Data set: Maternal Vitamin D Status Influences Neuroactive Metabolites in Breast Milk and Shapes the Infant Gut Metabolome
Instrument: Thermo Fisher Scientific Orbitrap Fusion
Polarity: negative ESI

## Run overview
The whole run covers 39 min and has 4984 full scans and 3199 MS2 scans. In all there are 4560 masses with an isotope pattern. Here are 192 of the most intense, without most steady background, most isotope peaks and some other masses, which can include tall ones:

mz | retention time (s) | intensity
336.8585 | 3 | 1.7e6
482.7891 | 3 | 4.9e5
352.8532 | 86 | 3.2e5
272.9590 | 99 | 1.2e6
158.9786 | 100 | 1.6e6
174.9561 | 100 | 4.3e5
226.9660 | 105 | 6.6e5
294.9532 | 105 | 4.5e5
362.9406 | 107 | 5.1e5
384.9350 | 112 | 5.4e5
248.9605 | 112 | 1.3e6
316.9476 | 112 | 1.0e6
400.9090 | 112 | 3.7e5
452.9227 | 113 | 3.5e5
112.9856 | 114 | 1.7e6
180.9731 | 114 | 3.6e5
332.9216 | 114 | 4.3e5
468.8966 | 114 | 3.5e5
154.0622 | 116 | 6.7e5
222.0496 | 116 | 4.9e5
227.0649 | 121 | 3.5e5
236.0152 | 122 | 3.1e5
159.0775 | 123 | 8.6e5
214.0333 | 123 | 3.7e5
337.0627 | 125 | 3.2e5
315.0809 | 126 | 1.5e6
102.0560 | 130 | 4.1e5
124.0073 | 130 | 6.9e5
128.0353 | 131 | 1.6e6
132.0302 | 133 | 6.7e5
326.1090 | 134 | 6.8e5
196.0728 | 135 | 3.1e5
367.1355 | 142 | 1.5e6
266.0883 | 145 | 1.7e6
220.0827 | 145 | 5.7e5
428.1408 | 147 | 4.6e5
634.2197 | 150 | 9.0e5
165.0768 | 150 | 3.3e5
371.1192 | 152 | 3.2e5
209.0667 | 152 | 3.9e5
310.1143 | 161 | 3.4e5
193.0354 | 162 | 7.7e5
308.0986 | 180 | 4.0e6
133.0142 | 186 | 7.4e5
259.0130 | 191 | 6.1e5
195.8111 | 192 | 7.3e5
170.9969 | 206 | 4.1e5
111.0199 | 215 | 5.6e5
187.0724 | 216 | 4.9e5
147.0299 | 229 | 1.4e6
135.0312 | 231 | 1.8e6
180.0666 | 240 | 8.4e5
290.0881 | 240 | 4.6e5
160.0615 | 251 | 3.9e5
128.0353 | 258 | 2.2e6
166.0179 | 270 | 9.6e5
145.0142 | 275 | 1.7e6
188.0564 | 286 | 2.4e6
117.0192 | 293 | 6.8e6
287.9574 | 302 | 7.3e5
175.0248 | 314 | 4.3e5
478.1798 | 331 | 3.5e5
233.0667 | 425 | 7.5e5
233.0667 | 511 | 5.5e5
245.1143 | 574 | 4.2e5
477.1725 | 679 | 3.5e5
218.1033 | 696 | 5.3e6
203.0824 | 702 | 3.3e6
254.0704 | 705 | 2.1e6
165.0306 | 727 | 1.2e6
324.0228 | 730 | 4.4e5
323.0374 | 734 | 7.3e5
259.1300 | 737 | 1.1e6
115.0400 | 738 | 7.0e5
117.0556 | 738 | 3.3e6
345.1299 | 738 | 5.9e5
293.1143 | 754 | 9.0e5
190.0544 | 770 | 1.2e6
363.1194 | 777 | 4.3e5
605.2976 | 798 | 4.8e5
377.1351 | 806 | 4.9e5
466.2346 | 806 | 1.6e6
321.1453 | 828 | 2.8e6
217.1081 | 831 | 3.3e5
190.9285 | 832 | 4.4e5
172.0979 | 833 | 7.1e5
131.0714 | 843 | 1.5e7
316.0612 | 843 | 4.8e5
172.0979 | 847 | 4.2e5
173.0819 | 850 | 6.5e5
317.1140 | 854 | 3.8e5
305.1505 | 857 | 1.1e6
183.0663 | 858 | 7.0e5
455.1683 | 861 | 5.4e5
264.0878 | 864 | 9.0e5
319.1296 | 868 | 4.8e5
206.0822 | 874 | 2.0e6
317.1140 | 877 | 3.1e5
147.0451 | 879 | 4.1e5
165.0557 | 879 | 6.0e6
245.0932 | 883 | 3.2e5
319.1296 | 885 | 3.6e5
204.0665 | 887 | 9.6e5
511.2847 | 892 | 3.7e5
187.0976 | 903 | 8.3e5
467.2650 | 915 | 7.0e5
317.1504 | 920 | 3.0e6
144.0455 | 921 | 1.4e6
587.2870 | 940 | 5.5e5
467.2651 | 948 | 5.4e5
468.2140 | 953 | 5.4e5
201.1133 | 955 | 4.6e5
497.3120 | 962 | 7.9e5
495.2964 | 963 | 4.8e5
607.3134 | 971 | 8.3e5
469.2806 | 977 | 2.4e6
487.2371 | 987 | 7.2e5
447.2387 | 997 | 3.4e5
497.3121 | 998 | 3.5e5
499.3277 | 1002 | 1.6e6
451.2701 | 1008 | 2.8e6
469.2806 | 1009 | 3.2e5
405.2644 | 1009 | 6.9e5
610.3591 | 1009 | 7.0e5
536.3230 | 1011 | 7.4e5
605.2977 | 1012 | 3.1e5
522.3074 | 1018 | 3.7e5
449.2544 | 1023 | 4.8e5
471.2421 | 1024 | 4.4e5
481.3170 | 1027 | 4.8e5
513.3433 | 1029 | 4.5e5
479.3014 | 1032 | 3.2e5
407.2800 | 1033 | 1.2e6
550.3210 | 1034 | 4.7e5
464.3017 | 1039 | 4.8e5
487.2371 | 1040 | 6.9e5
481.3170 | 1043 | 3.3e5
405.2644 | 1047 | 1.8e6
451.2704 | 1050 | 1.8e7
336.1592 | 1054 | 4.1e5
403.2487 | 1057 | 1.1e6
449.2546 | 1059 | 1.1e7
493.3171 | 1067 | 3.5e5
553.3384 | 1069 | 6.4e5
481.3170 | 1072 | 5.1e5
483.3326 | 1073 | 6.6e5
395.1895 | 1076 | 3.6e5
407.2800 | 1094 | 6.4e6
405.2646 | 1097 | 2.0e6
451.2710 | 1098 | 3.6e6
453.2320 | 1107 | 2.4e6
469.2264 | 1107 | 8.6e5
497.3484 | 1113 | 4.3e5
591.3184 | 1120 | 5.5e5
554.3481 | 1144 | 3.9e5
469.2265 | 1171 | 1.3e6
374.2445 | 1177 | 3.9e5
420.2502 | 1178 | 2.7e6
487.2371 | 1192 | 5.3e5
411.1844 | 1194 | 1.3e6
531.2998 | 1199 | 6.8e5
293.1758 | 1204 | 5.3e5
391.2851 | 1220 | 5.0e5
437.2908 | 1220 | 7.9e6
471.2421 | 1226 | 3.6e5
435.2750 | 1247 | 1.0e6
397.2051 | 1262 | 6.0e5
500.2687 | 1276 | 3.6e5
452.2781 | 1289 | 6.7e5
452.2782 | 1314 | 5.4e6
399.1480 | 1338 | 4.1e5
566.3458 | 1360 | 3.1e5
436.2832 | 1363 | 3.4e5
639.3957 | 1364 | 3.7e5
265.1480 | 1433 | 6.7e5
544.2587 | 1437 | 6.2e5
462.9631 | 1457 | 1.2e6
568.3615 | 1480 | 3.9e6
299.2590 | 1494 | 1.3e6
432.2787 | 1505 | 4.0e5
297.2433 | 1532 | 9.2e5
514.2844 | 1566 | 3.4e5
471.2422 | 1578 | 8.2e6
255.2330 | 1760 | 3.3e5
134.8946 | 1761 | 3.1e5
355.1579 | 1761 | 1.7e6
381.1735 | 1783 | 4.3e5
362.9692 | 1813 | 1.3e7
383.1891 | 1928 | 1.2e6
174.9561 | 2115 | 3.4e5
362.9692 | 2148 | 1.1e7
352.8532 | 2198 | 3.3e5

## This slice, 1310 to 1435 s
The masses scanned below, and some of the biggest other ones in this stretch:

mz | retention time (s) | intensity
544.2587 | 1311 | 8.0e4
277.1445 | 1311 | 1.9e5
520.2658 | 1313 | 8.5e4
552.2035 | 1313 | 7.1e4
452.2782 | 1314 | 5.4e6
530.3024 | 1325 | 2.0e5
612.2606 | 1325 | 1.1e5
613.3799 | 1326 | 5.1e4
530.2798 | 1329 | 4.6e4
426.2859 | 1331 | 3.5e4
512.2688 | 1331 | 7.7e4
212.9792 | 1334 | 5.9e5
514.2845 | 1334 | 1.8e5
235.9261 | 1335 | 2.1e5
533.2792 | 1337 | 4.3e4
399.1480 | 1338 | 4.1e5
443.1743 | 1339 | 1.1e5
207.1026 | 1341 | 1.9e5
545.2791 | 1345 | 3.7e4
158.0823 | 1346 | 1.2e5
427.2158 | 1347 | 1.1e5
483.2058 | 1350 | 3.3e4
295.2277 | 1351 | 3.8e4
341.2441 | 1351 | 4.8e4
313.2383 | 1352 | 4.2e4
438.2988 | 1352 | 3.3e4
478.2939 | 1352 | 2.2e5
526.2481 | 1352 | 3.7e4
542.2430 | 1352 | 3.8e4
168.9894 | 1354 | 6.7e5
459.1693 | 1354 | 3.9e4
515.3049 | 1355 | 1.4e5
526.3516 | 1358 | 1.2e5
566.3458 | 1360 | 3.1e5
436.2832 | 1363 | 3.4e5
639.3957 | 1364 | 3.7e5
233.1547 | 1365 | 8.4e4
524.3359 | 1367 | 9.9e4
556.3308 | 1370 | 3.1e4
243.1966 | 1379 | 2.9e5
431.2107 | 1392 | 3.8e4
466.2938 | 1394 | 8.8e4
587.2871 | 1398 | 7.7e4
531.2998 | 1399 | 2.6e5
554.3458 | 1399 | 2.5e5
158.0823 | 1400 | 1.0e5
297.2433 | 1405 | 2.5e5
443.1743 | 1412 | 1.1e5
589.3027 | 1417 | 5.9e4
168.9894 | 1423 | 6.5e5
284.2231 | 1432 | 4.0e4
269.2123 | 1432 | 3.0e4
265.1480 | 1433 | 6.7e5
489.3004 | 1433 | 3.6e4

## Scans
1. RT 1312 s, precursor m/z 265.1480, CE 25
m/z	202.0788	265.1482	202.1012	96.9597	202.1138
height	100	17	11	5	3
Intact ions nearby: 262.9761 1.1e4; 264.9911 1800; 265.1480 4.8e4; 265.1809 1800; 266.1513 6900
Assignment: The ion is C12H25O4S-. Some main peaks are unassigned, so the spectrum may be mixed.

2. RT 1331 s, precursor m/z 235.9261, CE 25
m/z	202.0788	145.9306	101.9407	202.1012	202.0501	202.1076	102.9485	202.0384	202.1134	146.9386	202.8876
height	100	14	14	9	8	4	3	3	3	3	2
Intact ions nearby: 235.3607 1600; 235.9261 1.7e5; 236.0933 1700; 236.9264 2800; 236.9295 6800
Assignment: Reads as inorganic or metal-containing ion.

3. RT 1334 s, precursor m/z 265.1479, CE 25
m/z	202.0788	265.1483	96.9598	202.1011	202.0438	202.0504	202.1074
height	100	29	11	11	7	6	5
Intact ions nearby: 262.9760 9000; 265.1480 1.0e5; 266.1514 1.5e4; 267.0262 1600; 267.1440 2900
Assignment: The ion is C12H25O4S-. Some main peaks are unassigned, so the spectrum may be mixed.

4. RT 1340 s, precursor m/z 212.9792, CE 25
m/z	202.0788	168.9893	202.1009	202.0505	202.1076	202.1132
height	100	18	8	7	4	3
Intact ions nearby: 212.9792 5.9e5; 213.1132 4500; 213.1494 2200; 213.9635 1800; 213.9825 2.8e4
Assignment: The ion is C4F7O2-. Some main peaks are unassigned, so the spectrum may be mixed.

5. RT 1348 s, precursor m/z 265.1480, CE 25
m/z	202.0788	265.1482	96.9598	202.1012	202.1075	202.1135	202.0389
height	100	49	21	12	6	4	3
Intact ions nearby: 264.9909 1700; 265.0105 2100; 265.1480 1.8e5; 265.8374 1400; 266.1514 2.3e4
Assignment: The ion is C12H25O4S-. Some main peaks are unassigned, so the spectrum may be mixed.

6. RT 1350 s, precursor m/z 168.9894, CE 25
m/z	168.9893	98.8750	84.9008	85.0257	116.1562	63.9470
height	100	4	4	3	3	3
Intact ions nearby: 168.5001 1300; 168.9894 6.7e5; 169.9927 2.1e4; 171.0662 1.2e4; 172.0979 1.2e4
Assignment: Reads as inorganic or metal-containing ion.

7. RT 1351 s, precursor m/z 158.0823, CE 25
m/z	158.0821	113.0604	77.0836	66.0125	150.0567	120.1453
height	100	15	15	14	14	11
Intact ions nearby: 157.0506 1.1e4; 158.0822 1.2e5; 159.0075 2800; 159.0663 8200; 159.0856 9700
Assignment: C7H12NO3-; most likely C7H13NO3 as [M-H]-. No structure assigned.

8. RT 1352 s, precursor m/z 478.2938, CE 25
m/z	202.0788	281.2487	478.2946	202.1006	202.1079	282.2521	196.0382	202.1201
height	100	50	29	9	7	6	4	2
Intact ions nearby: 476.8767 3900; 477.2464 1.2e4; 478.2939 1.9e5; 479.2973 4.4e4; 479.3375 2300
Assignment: LPE 18:1, C23H46NO7P, [M-H]-; lysophosphatidylethanolamine by its class-specific fragments.
Peak formulas, by exact mass:
  m/z 196.0382 C5H11NO5P-
  m/z 281.2487 C18H33O2- (loss of C5H12NO5P)
  m/z 478.2946 C23H45NO7P- (precursor)

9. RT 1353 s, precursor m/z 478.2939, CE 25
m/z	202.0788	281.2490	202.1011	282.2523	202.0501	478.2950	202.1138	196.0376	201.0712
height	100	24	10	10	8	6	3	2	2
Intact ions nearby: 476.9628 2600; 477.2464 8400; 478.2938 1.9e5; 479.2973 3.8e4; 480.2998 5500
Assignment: Lipid: LPE 18:1 (C23H46NO7P, [M-H]-).
Peak formulas, by exact mass:
  m/z 202.0501 C11H8NO3-
  m/z 478.2950 C23H45NO7P- (precursor)

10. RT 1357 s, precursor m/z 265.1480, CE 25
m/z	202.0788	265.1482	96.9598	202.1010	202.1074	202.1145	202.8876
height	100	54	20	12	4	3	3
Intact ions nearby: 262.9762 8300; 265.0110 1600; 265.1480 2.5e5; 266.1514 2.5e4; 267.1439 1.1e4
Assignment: The ion is C12H25O4S-. Some main peaks are unassigned, so the spectrum may be mixed.

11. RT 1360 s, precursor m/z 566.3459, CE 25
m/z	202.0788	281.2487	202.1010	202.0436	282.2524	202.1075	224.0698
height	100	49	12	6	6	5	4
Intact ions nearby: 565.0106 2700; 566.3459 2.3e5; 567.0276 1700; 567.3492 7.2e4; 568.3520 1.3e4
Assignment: Ion formula probably C27H53NO9P-. This spectrum alone may not be enough to confirm it.
Peak formulas, by exact mass:
  m/z 224.0698 C7H15NO5P-
  m/z 281.2487 C18H33O2-

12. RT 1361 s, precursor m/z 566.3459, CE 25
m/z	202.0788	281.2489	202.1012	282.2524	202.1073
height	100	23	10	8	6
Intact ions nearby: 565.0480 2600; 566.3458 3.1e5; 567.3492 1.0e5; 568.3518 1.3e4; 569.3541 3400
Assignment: Ion formula probably C27H53NO9P-. This spectrum alone may not be enough to confirm it.
Peak formulas, by exact mass:
  m/z 281.2489 C18H33O2-

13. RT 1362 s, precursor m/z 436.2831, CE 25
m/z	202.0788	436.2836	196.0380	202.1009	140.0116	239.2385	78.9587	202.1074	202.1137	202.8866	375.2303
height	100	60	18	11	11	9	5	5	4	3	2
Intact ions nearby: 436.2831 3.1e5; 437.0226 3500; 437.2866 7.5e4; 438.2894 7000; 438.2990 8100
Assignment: Ion C21H43NO6P-; neutral C21H44NO6P, RDBE 1; structure open.
Peak formulas, by exact mass:
  m/z 78.9587 O3P-
  m/z 140.0116 C2H7NO4P-
  m/z 196.0380 C5H11NO5P-
  m/z 239.2385 C16H31O- (loss of C5H12NO5P)
  m/z 436.2836 C21H43NO6P- (precursor)

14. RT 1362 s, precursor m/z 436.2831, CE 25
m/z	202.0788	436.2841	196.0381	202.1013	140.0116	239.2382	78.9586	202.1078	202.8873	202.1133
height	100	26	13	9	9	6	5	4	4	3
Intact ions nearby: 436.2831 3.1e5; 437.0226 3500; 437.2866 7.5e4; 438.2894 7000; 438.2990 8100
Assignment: Best formula C21H44NO6P as [M-H]-; not identified further.
Peak formulas, by exact mass:
  m/z 78.9586 O3P-
  m/z 140.0116 C2H7NO4P-
  m/z 196.0381 C5H11NO5P-
  m/z 239.2382 C16H31O- (loss of C5H12NO5P)
  m/z 436.2841 C21H43NO6P- (precursor)

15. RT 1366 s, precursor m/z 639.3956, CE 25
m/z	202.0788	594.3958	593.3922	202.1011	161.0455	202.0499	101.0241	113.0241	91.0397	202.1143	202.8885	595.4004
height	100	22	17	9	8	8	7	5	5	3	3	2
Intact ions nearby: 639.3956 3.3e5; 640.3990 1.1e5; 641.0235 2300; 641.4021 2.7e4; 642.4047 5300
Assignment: Unknown.

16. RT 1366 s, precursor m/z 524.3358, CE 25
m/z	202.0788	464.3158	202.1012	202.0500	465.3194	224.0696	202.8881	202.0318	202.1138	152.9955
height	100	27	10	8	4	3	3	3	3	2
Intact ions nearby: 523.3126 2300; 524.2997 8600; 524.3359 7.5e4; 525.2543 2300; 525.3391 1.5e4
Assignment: Ion formula probably C25H51NO8P-.
Peak formulas, by exact mass:
  m/z 202.0500 C11H8NO3-

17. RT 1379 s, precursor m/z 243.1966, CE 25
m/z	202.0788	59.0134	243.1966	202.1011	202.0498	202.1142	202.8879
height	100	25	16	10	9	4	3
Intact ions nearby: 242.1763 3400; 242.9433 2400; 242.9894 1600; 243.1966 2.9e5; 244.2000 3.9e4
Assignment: C14H27O3-; most likely C14H28O3 as [M-H]-. No structure assigned. Some main peaks are unassigned, so the spectrum may be mixed.

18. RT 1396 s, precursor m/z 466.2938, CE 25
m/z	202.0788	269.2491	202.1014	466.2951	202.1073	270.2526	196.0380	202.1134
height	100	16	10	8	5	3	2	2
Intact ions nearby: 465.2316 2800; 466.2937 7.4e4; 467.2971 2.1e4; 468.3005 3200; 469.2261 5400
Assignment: Level 3: LPE 17:0 | C22H46NO7P | [M-H]-.

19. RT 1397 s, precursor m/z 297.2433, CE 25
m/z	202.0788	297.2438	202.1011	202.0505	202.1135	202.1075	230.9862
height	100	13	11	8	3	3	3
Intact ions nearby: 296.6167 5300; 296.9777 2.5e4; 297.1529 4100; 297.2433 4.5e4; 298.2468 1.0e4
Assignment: C18H33O3-; most likely C18H34O3 as [M-H]-. No structure assigned. Some main peaks are unassigned, so the spectrum may be mixed.

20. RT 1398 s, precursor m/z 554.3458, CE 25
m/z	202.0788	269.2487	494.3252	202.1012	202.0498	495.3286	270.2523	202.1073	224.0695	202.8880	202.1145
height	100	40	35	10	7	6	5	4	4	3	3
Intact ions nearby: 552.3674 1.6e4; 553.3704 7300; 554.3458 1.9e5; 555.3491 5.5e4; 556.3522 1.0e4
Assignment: Level 3: LPC 17:0 | C25H52NO7P | [M+HCOO]-.
Peak formulas, by exact mass:
  m/z 202.0498 C11H8NO3-
  m/z 224.0695 C7H15NO5P-
  m/z 269.2487 C17H33O2-
  m/z 494.3252 C24H49NO7P- (loss of C2H4O2)

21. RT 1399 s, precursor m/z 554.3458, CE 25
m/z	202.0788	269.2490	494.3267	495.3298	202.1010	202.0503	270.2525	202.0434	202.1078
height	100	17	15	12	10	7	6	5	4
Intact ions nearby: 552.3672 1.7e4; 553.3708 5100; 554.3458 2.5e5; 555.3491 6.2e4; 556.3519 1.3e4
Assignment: [M+HCOO]- of LPC 17:0, C25H52NO7P (rule-based lipid annotation). Branching and the place of the chain on the backbone are not determined.
Peak formulas, by exact mass:
  m/z 202.0503 C11H8NO3-
  m/z 269.2490 C17H33O2-

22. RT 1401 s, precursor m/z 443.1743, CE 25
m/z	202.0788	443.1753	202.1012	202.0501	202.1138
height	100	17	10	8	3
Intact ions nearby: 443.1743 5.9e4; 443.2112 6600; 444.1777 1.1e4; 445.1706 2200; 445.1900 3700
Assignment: Tentative formulas, best first: C20H26F3N4O2S- 0.23.

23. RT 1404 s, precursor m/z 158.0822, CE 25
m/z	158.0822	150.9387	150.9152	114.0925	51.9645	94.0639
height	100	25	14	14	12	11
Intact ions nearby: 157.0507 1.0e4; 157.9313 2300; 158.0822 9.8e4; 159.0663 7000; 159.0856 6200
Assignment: Ion formula probably C7H12NO3-.

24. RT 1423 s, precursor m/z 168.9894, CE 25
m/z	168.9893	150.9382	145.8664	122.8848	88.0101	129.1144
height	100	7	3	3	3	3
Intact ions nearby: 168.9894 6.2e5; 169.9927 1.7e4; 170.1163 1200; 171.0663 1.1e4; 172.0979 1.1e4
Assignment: Reads as inorganic or metal-containing ion.

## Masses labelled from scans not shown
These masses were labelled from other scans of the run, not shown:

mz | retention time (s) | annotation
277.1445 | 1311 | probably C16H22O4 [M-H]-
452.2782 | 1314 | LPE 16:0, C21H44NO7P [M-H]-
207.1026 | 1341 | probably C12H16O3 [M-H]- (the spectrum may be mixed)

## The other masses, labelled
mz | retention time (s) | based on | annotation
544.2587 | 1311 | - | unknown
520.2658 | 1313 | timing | probably [M-H+HCOONa]- of the molecule that gives 452.2782 (LPE 16:0)
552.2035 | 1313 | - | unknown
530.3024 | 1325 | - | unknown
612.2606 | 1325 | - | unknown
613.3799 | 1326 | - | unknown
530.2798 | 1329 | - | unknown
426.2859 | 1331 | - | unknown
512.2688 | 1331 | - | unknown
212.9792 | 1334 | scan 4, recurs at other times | probably C4F7O2- (the spectrum may be mixed) (perhaps background, or a peak's tail)
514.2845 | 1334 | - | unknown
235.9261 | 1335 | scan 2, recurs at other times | probably an inorganic or metal-containing ion (perhaps background, or a peak's tail)
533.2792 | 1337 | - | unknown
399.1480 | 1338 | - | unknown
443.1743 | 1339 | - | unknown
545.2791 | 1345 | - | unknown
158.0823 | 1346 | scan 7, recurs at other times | probably C7H13NO3 [M-H]- (perhaps background, or a peak's tail)
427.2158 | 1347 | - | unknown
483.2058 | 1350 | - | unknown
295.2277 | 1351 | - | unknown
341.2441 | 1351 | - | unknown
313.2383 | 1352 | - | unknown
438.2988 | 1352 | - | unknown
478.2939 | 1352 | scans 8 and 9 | LPE 18:1, C23H46NO7P [M-H]-
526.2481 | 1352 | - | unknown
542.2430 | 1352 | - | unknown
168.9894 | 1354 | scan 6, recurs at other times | probably an inorganic or metal-containing ion (perhaps background, or a peak's tail)
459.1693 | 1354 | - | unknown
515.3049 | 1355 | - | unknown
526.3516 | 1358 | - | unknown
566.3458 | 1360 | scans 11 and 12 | tentatively C27H53NO9P-
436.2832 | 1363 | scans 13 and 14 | probably C21H44NO6P [M-H]-
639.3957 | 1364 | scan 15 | unknown
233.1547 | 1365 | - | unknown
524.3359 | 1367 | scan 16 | tentatively C25H51NO8P-
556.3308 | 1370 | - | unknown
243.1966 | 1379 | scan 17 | probably C14H28O3 [M-H]- (the spectrum may be mixed)
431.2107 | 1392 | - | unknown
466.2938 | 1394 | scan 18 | LPE 17:0, C22H46NO7P [M-H]-
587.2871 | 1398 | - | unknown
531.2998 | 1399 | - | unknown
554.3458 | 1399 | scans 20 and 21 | LPC 17:0, C25H52NO7P [M+HCOO]-
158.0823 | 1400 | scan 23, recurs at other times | tentatively C7H12NO3- (perhaps background, or a peak's tail)
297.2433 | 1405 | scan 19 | probably C18H34O3 [M-H]- (the spectrum may be mixed)
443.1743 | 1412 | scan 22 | unknown
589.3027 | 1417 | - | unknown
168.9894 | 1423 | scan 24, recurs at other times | probably an inorganic or metal-containing ion (perhaps background, or a peak's tail)
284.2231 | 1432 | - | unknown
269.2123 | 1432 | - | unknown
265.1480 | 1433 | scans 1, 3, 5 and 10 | probably C12H25O4S- (the spectrum may be mixed)
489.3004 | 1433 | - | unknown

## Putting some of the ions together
- At 1314 s, 2 masses probably come from one molecule, LPE 16:0 (C21H44NO7P): 452.2782 [M-H]- and 520.2658 [M-H+HCOONa]-.